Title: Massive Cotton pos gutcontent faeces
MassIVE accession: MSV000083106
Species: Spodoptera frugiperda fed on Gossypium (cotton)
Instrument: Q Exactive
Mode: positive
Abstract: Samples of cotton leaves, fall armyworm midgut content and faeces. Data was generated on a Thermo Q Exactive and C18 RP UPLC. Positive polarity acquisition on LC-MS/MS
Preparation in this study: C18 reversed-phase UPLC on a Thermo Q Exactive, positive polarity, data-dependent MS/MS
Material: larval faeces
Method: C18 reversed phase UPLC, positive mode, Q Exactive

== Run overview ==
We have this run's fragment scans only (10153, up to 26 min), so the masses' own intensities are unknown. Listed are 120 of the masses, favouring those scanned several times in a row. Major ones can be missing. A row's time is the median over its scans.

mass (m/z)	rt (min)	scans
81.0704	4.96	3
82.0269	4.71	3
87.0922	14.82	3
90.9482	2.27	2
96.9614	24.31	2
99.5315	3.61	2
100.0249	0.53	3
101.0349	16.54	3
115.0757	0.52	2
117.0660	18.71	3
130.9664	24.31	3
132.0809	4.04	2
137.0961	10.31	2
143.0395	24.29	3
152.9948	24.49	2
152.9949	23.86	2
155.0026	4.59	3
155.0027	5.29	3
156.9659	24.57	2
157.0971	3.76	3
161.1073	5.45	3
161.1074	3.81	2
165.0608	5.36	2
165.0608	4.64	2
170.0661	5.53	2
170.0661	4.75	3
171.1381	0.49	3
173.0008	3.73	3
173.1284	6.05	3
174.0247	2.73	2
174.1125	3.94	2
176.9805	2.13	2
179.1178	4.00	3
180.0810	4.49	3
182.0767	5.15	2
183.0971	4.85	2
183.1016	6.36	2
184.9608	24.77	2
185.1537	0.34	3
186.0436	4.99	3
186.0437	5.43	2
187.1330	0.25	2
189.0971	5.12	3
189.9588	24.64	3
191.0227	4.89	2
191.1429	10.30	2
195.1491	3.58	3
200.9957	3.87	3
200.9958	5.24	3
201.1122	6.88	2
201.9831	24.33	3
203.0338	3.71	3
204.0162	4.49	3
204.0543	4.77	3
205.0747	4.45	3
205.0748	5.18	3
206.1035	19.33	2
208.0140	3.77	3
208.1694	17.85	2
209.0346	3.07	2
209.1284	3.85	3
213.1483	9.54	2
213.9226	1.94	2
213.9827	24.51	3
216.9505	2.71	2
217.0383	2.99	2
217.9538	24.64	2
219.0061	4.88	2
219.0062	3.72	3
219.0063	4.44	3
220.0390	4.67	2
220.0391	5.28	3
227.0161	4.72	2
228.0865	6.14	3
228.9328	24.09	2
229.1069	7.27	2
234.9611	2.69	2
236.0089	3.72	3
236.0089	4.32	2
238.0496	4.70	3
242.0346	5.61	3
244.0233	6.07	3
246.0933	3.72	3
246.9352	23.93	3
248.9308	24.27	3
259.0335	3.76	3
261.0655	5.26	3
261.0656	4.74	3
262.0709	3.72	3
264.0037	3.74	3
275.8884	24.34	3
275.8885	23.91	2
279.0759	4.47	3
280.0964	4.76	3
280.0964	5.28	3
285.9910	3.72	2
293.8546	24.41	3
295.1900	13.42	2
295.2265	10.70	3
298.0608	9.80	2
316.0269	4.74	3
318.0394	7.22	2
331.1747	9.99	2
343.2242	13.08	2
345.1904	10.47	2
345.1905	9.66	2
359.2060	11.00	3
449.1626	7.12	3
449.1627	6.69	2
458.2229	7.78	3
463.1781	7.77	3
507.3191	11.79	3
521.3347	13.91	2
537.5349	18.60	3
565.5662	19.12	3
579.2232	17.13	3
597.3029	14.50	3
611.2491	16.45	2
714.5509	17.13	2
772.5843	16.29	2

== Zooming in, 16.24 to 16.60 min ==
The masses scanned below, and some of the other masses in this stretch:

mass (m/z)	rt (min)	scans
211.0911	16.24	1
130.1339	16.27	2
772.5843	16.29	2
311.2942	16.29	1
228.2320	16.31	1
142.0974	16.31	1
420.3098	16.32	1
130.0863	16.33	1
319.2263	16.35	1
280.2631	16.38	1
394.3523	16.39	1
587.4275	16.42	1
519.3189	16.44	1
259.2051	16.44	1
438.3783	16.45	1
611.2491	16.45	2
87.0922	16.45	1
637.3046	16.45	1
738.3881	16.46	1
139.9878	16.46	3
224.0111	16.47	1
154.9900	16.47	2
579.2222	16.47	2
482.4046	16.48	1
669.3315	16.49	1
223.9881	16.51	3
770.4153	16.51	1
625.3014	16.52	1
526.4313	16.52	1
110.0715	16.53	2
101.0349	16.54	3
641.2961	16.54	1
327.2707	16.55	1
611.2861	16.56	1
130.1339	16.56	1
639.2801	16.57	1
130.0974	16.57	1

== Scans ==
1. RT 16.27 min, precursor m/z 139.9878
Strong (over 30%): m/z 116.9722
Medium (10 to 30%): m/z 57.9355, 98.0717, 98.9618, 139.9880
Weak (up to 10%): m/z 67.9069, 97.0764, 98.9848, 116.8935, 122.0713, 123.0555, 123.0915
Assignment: Likely inorganic or metal-containing ion.

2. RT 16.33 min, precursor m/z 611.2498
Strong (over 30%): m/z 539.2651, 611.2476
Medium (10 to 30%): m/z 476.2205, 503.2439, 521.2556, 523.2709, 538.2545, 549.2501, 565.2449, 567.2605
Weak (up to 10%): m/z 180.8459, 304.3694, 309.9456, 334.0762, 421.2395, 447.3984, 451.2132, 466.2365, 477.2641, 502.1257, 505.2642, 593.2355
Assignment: Losses from the precursor: CO2 to 567.2605, CH2O2 to 565.2449. No formula scored well. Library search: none.

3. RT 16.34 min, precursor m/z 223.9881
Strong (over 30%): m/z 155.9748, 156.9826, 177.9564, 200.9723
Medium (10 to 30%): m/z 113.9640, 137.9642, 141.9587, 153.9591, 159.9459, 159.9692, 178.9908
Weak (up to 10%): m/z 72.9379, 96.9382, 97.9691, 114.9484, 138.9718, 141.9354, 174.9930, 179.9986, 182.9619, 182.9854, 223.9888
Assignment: Likely inorganic or metal-containing ion.

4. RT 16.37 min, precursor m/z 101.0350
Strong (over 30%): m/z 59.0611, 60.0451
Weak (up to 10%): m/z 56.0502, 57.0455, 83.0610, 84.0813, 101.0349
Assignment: No formula scored well. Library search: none.

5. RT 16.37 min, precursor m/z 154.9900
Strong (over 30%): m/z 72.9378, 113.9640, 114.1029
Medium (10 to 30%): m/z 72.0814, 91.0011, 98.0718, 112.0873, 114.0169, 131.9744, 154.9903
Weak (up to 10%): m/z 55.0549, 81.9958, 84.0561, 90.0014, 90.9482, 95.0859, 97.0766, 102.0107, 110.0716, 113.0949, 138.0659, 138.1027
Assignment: Likely iron adduct ion: FeC4H7N2O+. This scan alone may not settle the call.

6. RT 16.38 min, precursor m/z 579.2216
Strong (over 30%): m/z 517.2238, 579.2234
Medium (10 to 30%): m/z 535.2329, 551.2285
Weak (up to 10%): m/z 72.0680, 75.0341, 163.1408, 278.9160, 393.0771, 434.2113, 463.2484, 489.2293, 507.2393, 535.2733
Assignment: Losses from the precursor: CO to 551.2285, CO2 to 535.2329. Tentative formulas, best first: C32H35O10+, score 0.65. Top candidate: [M+H]+ of C32H34O10. Assuming C32H35O10+: fragments: 551.2285 C31H35O9+, 535.2329 C31H35O8+, 517.2238 C31H33O7+, 507.2393 C30H35O7+, 489.2293 C30H33O6+, 463.2484 C29H35O5+. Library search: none.

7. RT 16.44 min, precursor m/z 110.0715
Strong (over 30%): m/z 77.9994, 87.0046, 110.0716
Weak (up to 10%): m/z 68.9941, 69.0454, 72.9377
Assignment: Composition C5H8N3+; not identified further. This scan alone may not settle the call. Some main peaks are unassigned, so the spectrum may be mixed.

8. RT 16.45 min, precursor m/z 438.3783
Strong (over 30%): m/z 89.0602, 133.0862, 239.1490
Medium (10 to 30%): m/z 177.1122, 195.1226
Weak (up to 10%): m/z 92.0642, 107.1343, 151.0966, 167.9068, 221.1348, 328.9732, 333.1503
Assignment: Likely formula C23H48O6 ([M+NH4]+, ion C23H52NO6+). Likely class: Organooxygen compounds.
Ranked candidates for C23H48O6 [M+NH4]+: 20% 2-[2-[2-[2-(2-tridecoxyethoxy)ethoxy]ethoxy]ethoxy]ethanol, CCCCCCCCCCCCCOCCOCCOCCOCCOCCO; 11% CCCCCCCCCCCC(C)OCCOCCOCCOCCOCCO (in silico); 69% something else
Annotated peaks: m/z 151.0966 C6H15O4+; m/z 195.1226 C8H19O5+; m/z 239.1490 C10H23O6+

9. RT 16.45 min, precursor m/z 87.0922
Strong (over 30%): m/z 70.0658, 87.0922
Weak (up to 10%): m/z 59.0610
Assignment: Losses from the precursor: NH3 to 70.0658. Low-mass fragments fit 70.0658 C4H8N+, 59.0610 C2H7N2+. Commonly read as 70.0658 (proline immonium), though other structures fit. No formula scored well. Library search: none.

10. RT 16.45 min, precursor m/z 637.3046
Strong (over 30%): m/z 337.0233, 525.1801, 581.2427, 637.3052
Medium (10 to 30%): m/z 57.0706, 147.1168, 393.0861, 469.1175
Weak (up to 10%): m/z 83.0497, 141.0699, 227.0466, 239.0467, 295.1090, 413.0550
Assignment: Tentatively CC(C)(C)c1ccc(OP2(=O)OCC3(CO2)COP(=O)(Oc2ccc(C(C)(C)C)cc2C(C)(C)C)OC3)c(C(C)(C)C)c1 (C33H50O8P2, [M+H]+). Likely class: Organic phosphoric acids and derivatives.
Ranked candidates for C33H50O8P2 [M+H]+: 65% CC(C)(C)c1ccc(OP2(=O)OCC3(CO2)COP(=O)(Oc2ccc(C(C)(C)C)cc2C(C)(C)C)OC3)c(C(C)(C)C)c1; 35% something else
Annotated peaks: m/z 57.0706 C4H9+; m/z 83.0497 C5H7O+; m/z 147.1168 C11H15+; m/z 239.0467 C11H12O4P+; m/z 337.0233 C11H15O8P2+; m/z 393.0861 C15H23O8P2+; m/z 469.1175 C21H27O8P2+; m/z 525.1801 C25H35O8P2+; m/z 581.2427 C29H43O8P2+ (C4H8 lost); m/z 637.3052 C33H51O8P2+ (precursor)

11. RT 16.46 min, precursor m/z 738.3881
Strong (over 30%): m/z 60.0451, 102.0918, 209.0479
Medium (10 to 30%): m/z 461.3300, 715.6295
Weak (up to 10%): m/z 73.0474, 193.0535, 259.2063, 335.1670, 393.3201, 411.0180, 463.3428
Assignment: Low-mass fragments fit 102.0918 C5H12NO+, 60.0451 C2H6NO+. No formula scored well. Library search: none.

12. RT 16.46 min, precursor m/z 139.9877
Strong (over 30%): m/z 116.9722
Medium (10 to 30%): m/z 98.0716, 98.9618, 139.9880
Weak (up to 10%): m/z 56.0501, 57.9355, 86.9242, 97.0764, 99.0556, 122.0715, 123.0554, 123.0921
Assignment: Likely inorganic or metal-containing ion.

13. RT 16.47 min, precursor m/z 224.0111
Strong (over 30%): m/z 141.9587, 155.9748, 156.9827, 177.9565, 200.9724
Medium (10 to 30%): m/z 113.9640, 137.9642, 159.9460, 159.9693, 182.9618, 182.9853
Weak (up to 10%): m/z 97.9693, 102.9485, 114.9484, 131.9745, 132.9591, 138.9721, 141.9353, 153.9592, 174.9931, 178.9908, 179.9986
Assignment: Likely inorganic or metal-containing ion.

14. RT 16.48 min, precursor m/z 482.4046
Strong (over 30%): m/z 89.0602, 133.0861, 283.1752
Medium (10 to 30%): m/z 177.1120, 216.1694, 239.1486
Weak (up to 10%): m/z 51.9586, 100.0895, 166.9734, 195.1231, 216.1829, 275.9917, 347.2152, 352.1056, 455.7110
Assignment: Likely formula C25H52O7 ([M+NH4]+, ion C25H56NO7+). Likely class: Organooxygen compounds.
Ranked candidates for C25H52O7 [M+NH4]+: 27% CCCCCCCCCCCCCOCCOCCOCCOCCOCCOCCO; 8% CCCCCCCCCCCC(C)OCCOCCOCCOCCOCCOCCO (in silico); 65% something else
Annotated peaks: m/z 195.1231 C8H19O5+; m/z 239.1486 C10H23O6+; m/z 283.1752 C12H27O7+

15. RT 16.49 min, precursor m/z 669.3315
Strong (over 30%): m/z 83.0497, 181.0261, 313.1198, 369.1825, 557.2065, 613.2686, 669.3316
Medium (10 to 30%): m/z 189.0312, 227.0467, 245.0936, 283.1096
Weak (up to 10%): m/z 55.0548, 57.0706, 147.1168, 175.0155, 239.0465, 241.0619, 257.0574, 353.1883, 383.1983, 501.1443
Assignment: Likely formula C34H54O9P2 ([M+H]+, ion C34H55O9P2+).
Ranked candidates for C34H54O9P2 [M+H]+: 19% COP(=O)(OCC1(CO)COP(=O)(Oc2ccc(C(C)(C)C)cc2C(C)(C)C)OC1)Oc1ccc(C(C)(C)C)cc1C(C)(C)C (in silico); 81% something else
Annotated peaks: m/z 57.0706 C4H9+; m/z 83.0497 C5H7O+; m/z 147.1168 C11H15+; m/z 175.0155 C6H8O4P+; m/z 181.0261 C5H10O5P+; m/z 189.0312 C7H10O4P+; m/z 227.0467 C10H12O4P+; m/z 245.0936 C11H18O4P+; m/z 257.0574 C11H14O5P+; m/z 283.1096 C14H20O4P+; m/z 313.1198 C15H22O5P+; m/z 369.1825 C19H30O5P+; m/z 501.1443 C22H31O9P2+; m/z 557.2065 C26H39O9P2+; m/z 613.2686 C30H47O9P2+ (C4H8 lost); m/z 669.3316 C34H55O9P2+ (precursor)

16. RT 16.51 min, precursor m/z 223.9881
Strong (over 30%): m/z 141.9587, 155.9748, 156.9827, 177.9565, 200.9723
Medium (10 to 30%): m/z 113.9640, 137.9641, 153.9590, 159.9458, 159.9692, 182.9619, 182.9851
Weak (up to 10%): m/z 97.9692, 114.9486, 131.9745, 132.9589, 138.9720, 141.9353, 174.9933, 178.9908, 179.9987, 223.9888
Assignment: Likely inorganic or metal-containing ion.

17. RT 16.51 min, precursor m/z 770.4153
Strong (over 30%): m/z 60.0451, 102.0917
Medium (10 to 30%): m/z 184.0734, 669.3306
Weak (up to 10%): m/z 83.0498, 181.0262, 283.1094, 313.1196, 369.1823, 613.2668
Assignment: Low-mass fragments fit 102.0917 C5H12NO+, 60.0451 C2H6NO+. No formula scored well. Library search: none.

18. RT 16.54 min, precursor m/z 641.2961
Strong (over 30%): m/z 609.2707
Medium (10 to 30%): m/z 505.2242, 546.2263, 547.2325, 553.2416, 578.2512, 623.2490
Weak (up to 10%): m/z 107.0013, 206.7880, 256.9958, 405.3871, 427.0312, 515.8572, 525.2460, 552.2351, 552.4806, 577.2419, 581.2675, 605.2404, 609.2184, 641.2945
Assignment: Ion formula probably C36H41N4O7+. Likely class: Tetrapyrroles and derivatives.
Annotated peaks: m/z 546.2263 C30H32N3O7+ (C6H9N lost); m/z 547.2325 C30H33N3O7+•; m/z 581.2675 C35H37N2O6+ (CH4N2O lost); m/z 609.2707 C35H37N4O6+ (CH4O lost); m/z 641.2945 C36H41N4O7+ (precursor)

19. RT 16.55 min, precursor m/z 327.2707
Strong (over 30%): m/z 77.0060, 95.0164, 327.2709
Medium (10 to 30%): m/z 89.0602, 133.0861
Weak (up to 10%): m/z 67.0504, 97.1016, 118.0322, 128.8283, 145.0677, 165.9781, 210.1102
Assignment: Low-mass fragments fit 97.1016 C7H13+, 89.0602 C4H9O2+. Commonly read as 89.0602 (polyethylene glycol unit), though other structures fit. No formula scored well. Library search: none.

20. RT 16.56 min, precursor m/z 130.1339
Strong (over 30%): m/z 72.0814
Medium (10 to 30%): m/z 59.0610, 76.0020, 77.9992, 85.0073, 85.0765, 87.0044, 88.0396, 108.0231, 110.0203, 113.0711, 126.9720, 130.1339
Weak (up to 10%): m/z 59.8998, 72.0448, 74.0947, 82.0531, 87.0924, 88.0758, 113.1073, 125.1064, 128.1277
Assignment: Likely formula C6H15N3 ([M+H]+, ion C6H16N3+). Likely class: Organonitrogen compounds.
Ranked candidates for C6H15N3 [M+H]+: 8% N'-(4-aminobutyl)ethanimidamide, CC(N)=NCCCCN (in silico); 4% N=CCNCCCCN (in silico); 88% something else
Annotated peaks: m/z 59.0610 C2H7N2+ (C4H9N lost); m/z 72.0814 C4H10N+ (C2H6N2 lost); m/z 85.0765 C4H9N2+ (C2H7N lost); m/z 87.0924 C4H11N2+ (C2H5N lost); m/z 113.1073 C6H13N2+ (NH3 lost)

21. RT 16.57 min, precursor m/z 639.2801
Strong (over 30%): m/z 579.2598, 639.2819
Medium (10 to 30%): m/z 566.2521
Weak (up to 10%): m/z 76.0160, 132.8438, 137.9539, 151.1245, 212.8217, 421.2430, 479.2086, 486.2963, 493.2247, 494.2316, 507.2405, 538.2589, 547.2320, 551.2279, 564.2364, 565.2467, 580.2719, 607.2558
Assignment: Likely formula C36H38N4O7 ([M+H]+, ion C36H39N4O7+). Likely class: Tetrapyrroles and derivatives.
Annotated peaks: m/z 493.2247 C30H29N4O3+; m/z 507.2405 C31H31N4O3+; m/z 565.2467 C33H33N4O5+ (C3H6O2 lost); m/z 566.2521 C33H34N4O5+•; m/z 579.2598 C34H35N4O5+ (C2H4O2 lost); m/z 607.2558 C35H35N4O6+ (CH4O lost); m/z 639.2819 C36H39N4O7+ (precursor)

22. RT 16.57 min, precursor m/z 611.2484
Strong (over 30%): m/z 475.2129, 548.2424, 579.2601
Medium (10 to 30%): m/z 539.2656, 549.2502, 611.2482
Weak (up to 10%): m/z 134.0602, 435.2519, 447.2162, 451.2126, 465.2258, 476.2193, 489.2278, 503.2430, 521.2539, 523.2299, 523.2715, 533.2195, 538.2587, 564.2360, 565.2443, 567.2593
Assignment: Ion C33H39O11+; neutral C33H38O11, RDBE 15; structure open.
Annotated peaks: m/z 475.2129 C29H31O6+; m/z 489.2278 C30H33O6+; m/z 503.2430 C31H35O6+; m/z 521.2539 C31H37O7+ (C2H2O4 lost); m/z 523.2715 C31H39O7+ (C2O4 lost); m/z 539.2656 C31H39O8+ (C2O3 lost); m/z 548.2424 C32H36O8+•; m/z 549.2502 C32H37O8+ (CH2O3 lost); m/z 565.2443 C32H37O9+ (CH2O2 lost); m/z 567.2593 C32H39O9+ (CO2 lost); m/z 611.2482 C33H39O11+ (precursor)

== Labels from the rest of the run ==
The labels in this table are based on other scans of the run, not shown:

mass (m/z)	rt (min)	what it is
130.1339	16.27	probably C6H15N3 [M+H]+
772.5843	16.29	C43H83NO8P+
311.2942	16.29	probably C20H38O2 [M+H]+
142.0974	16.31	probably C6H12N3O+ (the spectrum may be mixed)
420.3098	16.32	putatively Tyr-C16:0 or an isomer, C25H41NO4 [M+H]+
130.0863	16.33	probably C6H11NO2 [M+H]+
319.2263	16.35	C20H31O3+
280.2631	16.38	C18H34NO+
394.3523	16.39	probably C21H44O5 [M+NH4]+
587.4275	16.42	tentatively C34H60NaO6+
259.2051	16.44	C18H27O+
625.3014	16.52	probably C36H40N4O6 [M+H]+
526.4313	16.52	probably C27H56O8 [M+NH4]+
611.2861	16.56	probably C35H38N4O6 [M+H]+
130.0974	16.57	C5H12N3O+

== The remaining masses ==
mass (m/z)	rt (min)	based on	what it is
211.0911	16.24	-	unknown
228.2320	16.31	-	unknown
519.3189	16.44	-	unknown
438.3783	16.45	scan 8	probably C23H48O6 [M+NH4]+
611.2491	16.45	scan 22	C33H39O11+
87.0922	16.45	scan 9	unknown
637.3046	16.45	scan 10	tentatively CC(C)(C)c1ccc(OP2(=O)OCC3(CO2)COP(=O)(Oc2ccc(C(C)(C)C)cc2C(C)(C)C)OC3)c(C(C)(C)C)c1, C33H50O8P2 [M+H]+, usually a lab contaminant
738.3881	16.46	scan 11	unknown
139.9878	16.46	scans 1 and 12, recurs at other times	probably an inorganic or metal-containing ion (perhaps background, or a peak's tail)
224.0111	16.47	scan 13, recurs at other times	probably an inorganic or metal-containing ion (perhaps background, or a peak's tail)
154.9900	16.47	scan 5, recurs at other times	probably an iron adduct ion (perhaps background, or a peak's tail)
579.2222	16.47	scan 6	unknown
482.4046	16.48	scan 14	probably C25H52O7 [M+NH4]+
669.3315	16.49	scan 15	probably C34H54O9P2 [M+H]+
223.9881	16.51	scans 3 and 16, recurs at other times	probably an inorganic or metal-containing ion (perhaps background, or a peak's tail)
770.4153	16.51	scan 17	unknown
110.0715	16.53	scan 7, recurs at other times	probably C5H8N3+ (the spectrum may be mixed) (perhaps background, or a peak's tail)
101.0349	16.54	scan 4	unknown
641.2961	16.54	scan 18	tentatively C36H41N4O7+
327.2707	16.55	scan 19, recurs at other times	unknown (perhaps background, or a peak's tail)
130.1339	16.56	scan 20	probably C6H15N3 [M+H]+
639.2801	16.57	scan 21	probably C36H38N4O7 [M+H]+